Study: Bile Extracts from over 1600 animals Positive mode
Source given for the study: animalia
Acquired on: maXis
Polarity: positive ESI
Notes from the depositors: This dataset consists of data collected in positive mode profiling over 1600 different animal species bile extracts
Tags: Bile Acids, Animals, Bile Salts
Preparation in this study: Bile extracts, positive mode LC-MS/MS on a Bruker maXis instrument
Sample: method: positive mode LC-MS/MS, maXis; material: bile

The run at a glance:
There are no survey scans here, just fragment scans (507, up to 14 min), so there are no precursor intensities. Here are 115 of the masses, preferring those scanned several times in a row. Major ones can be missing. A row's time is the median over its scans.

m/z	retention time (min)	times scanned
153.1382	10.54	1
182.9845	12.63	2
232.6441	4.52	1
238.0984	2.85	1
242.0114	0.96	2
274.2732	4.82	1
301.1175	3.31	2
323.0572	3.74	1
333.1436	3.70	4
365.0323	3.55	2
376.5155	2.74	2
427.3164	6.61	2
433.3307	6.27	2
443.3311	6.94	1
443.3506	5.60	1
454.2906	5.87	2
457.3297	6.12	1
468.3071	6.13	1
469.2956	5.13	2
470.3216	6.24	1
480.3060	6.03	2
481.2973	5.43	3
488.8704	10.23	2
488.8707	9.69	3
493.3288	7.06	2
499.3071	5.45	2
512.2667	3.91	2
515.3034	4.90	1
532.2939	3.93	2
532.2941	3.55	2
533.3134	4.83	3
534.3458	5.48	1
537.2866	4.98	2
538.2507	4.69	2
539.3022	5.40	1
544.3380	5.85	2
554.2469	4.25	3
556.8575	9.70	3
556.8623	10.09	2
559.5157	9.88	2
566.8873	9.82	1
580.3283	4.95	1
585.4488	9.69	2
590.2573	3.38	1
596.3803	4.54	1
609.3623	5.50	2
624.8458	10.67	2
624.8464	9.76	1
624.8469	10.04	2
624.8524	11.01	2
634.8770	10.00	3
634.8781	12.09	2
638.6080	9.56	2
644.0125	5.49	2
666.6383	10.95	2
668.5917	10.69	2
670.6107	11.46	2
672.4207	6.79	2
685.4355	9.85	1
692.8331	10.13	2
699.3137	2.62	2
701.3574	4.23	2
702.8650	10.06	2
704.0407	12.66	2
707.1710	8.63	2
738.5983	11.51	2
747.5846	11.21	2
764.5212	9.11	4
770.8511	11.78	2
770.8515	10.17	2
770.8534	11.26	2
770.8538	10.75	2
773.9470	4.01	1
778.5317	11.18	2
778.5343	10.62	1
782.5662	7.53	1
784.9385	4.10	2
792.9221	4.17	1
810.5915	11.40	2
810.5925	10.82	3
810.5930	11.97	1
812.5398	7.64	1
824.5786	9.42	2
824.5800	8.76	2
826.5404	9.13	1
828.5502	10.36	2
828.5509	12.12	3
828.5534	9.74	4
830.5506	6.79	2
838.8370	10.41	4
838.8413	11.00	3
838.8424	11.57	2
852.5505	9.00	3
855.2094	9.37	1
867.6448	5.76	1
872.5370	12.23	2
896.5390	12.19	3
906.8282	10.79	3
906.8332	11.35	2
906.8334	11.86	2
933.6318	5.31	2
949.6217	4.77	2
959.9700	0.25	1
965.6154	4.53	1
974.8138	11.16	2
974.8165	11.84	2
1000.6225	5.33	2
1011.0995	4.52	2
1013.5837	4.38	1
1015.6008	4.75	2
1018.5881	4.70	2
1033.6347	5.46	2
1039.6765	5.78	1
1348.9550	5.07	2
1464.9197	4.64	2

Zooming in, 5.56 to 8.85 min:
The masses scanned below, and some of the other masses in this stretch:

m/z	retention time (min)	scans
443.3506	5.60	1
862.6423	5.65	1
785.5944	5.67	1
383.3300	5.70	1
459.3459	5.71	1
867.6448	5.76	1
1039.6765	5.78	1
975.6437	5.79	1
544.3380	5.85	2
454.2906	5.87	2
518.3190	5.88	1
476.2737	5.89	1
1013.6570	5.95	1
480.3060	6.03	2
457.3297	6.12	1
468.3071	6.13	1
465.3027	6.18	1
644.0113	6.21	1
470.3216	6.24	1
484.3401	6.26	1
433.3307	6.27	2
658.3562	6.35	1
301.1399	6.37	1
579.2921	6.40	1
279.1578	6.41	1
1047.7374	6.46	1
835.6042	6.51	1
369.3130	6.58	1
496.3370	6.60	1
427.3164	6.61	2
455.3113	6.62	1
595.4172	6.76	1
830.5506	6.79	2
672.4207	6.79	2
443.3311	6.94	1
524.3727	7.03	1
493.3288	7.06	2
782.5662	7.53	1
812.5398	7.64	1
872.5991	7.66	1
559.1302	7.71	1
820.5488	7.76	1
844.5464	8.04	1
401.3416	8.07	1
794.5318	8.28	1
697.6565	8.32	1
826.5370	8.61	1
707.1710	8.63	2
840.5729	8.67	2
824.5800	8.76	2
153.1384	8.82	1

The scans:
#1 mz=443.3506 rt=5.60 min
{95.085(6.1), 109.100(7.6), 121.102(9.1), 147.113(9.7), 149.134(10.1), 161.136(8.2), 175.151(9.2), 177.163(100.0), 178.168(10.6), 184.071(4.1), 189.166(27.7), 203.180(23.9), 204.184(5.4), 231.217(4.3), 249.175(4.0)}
Ion formula probably C29H47O3+. A better scan would help confirm this.

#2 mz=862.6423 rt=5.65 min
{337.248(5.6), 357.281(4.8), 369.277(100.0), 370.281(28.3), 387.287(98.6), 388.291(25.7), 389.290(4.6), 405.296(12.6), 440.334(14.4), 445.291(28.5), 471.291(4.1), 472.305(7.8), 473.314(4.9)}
Ion formula probably C50H88NO10+. Another ion of the same compound would help confirm this.

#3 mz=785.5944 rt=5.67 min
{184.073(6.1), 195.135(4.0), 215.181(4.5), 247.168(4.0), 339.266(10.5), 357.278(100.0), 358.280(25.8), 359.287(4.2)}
The ion is C48H81O8+. Class: Steroids and steroid derivatives.

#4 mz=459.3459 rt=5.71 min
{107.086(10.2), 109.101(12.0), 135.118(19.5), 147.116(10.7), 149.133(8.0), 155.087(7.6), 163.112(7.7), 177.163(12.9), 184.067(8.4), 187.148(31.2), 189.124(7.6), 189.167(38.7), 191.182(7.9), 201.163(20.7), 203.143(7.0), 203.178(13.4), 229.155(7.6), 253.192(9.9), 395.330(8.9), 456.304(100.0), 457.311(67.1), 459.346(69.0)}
The ion is C29H47O4+. A better scan would help confirm this.

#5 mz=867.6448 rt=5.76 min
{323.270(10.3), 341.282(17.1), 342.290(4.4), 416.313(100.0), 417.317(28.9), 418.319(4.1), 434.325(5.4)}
The ion is C52H87N2O8+.

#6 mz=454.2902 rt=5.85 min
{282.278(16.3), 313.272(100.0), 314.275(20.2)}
Fragments are those of a lysophosphatidylethanolamine. Mass fits LPE 16:0, C21H44NO7P, as [M+H]+. Branching and the place of the chain on the backbone are not determined.

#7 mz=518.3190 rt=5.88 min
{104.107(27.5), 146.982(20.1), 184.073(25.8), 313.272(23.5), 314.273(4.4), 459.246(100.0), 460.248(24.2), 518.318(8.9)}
Lipid LPC 16:0 (C24H50NO7P, [M+Na]+); chains and positions are not fixed.

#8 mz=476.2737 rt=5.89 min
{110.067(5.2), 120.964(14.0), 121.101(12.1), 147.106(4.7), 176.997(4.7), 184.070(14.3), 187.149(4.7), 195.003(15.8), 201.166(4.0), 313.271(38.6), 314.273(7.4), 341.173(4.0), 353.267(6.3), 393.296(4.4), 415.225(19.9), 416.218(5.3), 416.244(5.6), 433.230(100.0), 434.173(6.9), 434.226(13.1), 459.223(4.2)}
Appears at about the same time as scan 6, and together they fit one molecule, C21H44NO7P, as [M+H]+ there and [M+Na]+ here. Assigned ions: 433.230 C19H39NaO7P+, 415.225 C19H37NaO6P+, 313.271 C19H37O3+. Level 3: C21H44NO7P | [M+Na]+ | LPE 16:0 or isomer. The spectrum gives chain length, not branching or attachment site.

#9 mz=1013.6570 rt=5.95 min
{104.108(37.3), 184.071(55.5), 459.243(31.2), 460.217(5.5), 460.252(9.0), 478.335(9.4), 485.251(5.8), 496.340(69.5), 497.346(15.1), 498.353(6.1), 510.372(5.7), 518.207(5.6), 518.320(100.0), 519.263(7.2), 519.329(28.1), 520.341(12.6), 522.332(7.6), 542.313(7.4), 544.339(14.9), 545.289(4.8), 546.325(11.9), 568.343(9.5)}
The ion is C48H100N2NaO14P2+. Class: Glycerophospholipids.

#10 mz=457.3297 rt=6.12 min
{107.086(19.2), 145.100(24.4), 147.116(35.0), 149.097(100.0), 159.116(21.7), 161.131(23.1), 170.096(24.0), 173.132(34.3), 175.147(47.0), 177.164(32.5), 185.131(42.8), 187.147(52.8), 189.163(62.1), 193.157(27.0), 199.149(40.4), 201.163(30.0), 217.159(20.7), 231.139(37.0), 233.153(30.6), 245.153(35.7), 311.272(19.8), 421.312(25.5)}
The ion is C29H45O4+.

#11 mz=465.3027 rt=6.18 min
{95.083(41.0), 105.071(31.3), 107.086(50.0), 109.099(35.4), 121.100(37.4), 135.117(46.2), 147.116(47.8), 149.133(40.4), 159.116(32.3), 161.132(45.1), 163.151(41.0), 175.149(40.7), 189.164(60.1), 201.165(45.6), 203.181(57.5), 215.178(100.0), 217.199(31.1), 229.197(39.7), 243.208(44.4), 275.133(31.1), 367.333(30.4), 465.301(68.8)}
Peaks explained: 215.178 C16H23+, 203.181 C12H27S+, 189.164 C14H21+, 107.086 C8H11+. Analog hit: 5beta-Cholestane-3alpha,7alpha,26-triol | CC(CO)CCCC(C)C1CCC2C3C(O)CC4CC(O)CCC4(C)C3CCC12C | [M+H-2H2O]+ | delta +79.9568 | +O3S. 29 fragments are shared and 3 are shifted. That gives C27H45O4S+. Likely change: sulfate added. The link is tentative.

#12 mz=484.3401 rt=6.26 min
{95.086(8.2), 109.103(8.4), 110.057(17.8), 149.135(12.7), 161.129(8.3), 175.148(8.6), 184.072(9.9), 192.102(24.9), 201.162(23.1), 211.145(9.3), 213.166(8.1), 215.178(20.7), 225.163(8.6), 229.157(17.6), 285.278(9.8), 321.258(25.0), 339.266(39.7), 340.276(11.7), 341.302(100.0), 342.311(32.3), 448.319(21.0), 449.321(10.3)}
Losses from the precursor: 2 H2O to 448.319. By mass alone: 95.086 C7H11+. Formula: undetermined. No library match.

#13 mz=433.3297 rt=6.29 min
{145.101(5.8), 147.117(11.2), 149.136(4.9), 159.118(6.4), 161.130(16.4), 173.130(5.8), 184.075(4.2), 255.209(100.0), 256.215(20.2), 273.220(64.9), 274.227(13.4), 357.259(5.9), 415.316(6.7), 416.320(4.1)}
Assigned ions: 415.316 C27H43O3+, 273.220 C19H29O+, 255.209 C19H27+, 159.118 C12H15+, 147.117 C11H15+, 145.101 C11H13+. C27H45O4+; most likely C27H44O4 as [M+H]+. No structure assigned.

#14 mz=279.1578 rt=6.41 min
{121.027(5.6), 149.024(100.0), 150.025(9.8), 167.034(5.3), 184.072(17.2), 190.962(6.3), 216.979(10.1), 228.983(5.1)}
Assigned ions: 167.034 C8H7O4+, 149.024 C8H5O3+, 121.027 C7H5O2+. C16H23O4+; most likely C16H22O4 as [M+H]+. No structure assigned. Class: Benzene and substituted derivatives.

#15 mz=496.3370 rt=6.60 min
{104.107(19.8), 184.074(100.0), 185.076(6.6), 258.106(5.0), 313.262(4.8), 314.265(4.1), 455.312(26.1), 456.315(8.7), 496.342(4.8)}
Peaks explained: 455.312 C22H48O7P+, 104.107 C5H14NO+. [M+H]+ of LPC 16:0, C24H50NO7P (rule-based lipid annotation). The spectrum gives chain length, not branching or attachment site.

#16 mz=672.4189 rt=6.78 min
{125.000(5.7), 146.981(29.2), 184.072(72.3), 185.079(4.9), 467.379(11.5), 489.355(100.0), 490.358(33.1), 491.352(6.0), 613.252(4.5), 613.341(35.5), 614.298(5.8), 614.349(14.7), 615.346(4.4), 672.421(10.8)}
Assigned product ions: 613.341 C30H55NaO9P+, 146.981 C2H5NaO4P+. Lipid PC 25:1;O (C33H64NO9P, [M+Na]+); chains and positions are not fixed.

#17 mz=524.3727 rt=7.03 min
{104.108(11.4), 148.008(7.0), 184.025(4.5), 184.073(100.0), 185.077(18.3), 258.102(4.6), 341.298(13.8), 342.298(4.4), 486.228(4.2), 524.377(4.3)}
The ion is C26H55NO7P+. Class: Glycerophospholipids.

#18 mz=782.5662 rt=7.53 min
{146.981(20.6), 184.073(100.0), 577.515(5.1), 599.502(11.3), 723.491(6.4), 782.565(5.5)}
The ion is C42H82NNaO8P+.

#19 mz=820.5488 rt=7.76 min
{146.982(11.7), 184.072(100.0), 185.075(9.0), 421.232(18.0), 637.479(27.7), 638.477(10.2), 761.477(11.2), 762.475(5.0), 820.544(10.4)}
The ion is C44H80NNaO9P+.

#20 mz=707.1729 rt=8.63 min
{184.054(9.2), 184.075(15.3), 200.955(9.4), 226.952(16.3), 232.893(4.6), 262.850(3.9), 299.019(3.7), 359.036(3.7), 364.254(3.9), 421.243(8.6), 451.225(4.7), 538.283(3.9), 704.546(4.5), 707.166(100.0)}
Reads as siloxane background ion. A better scan would help confirm this.

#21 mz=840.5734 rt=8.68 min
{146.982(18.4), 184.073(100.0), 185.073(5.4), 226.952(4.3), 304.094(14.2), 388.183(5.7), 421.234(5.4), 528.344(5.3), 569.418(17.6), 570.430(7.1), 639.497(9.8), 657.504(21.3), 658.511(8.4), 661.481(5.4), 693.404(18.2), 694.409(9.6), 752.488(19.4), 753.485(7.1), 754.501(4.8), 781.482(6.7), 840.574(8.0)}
A weak lead: PC 38:5;O2, C46H82NO10P, [M+H]+.

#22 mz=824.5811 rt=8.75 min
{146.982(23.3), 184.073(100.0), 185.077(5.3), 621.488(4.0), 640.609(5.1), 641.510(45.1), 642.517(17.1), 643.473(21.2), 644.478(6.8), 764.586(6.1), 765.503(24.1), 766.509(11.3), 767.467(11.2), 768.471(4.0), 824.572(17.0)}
Losses from the precursor: C3H9N to 765.503. Ion formula probably C44H84NNaO9P+.

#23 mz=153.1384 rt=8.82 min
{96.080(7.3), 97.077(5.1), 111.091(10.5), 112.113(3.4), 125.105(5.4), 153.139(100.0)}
The ion is C9H17N2+.

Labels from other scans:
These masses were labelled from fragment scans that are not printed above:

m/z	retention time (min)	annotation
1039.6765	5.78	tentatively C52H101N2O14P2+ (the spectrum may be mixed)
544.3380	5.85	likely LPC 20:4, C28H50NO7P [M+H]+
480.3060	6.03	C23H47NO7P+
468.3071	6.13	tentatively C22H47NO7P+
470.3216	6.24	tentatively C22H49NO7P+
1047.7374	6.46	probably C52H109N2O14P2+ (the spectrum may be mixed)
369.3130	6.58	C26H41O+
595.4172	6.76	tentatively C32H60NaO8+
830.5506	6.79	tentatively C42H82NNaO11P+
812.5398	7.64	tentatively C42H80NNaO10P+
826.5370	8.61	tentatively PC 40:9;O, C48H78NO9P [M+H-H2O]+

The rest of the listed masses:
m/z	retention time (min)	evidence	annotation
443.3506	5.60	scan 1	tentatively C29H47O3+
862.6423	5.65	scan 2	tentatively C50H88NO10+
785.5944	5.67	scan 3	C48H81O8+
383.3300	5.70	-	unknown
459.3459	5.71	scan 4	probably C29H47O4+
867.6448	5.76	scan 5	C52H87N2O8+
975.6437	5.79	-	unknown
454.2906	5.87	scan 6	LPE 16:0, C21H44NO7P [M+H]+
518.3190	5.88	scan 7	LPC 16:0, C24H50NO7P [M+Na]+
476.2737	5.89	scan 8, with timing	probably [M+Na]+ of the molecule that gives 454.2906 (LPE 16:0)
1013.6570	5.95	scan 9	C48H100N2NaO14P2+
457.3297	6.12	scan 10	C29H45O4+
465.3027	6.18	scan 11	C27H45O4S+
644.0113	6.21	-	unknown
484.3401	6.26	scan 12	unknown
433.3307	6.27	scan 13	probably C27H44O4 [M+H]+
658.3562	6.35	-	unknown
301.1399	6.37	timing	probably [M+Na]+ of the molecule that gives 279.1578 (C16H22O4)
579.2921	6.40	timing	probably [2M+Na]+ of the molecule that gives 279.1578 (C16H22O4)
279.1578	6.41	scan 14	probably C16H22O4 [M+H]+
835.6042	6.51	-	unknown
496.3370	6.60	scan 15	LPC 16:0, C24H50NO7P [M+H]+
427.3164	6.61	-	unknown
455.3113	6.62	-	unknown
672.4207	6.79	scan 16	PC 25:1;O, C33H64NO9P [M+Na]+
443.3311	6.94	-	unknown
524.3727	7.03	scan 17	C26H55NO7P+
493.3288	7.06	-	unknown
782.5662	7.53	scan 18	C42H82NNaO8P+
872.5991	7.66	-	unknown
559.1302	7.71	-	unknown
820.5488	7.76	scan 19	C44H80NNaO9P+
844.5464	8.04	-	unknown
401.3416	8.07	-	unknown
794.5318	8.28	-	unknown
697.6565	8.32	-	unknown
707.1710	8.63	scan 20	probably a siloxane background ion
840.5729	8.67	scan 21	tentatively PC 38:5;O2, C46H82NO10P [M+H]+
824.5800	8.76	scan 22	tentatively C44H84NNaO9P+
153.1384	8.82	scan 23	C9H17N2+

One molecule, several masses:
- At 5.87 min, 2 masses probably come from one molecule, LPE 16:0 (C21H44NO7P): 454.2906 [M+H]+ and 476.2737 [M+Na]+.
- At 6.41 min, 3 masses probably come from one molecule, C16H22O4: 279.1578 [M+H]+, 301.1399 [M+Na]+ and 579.2921 [2M+Na]+.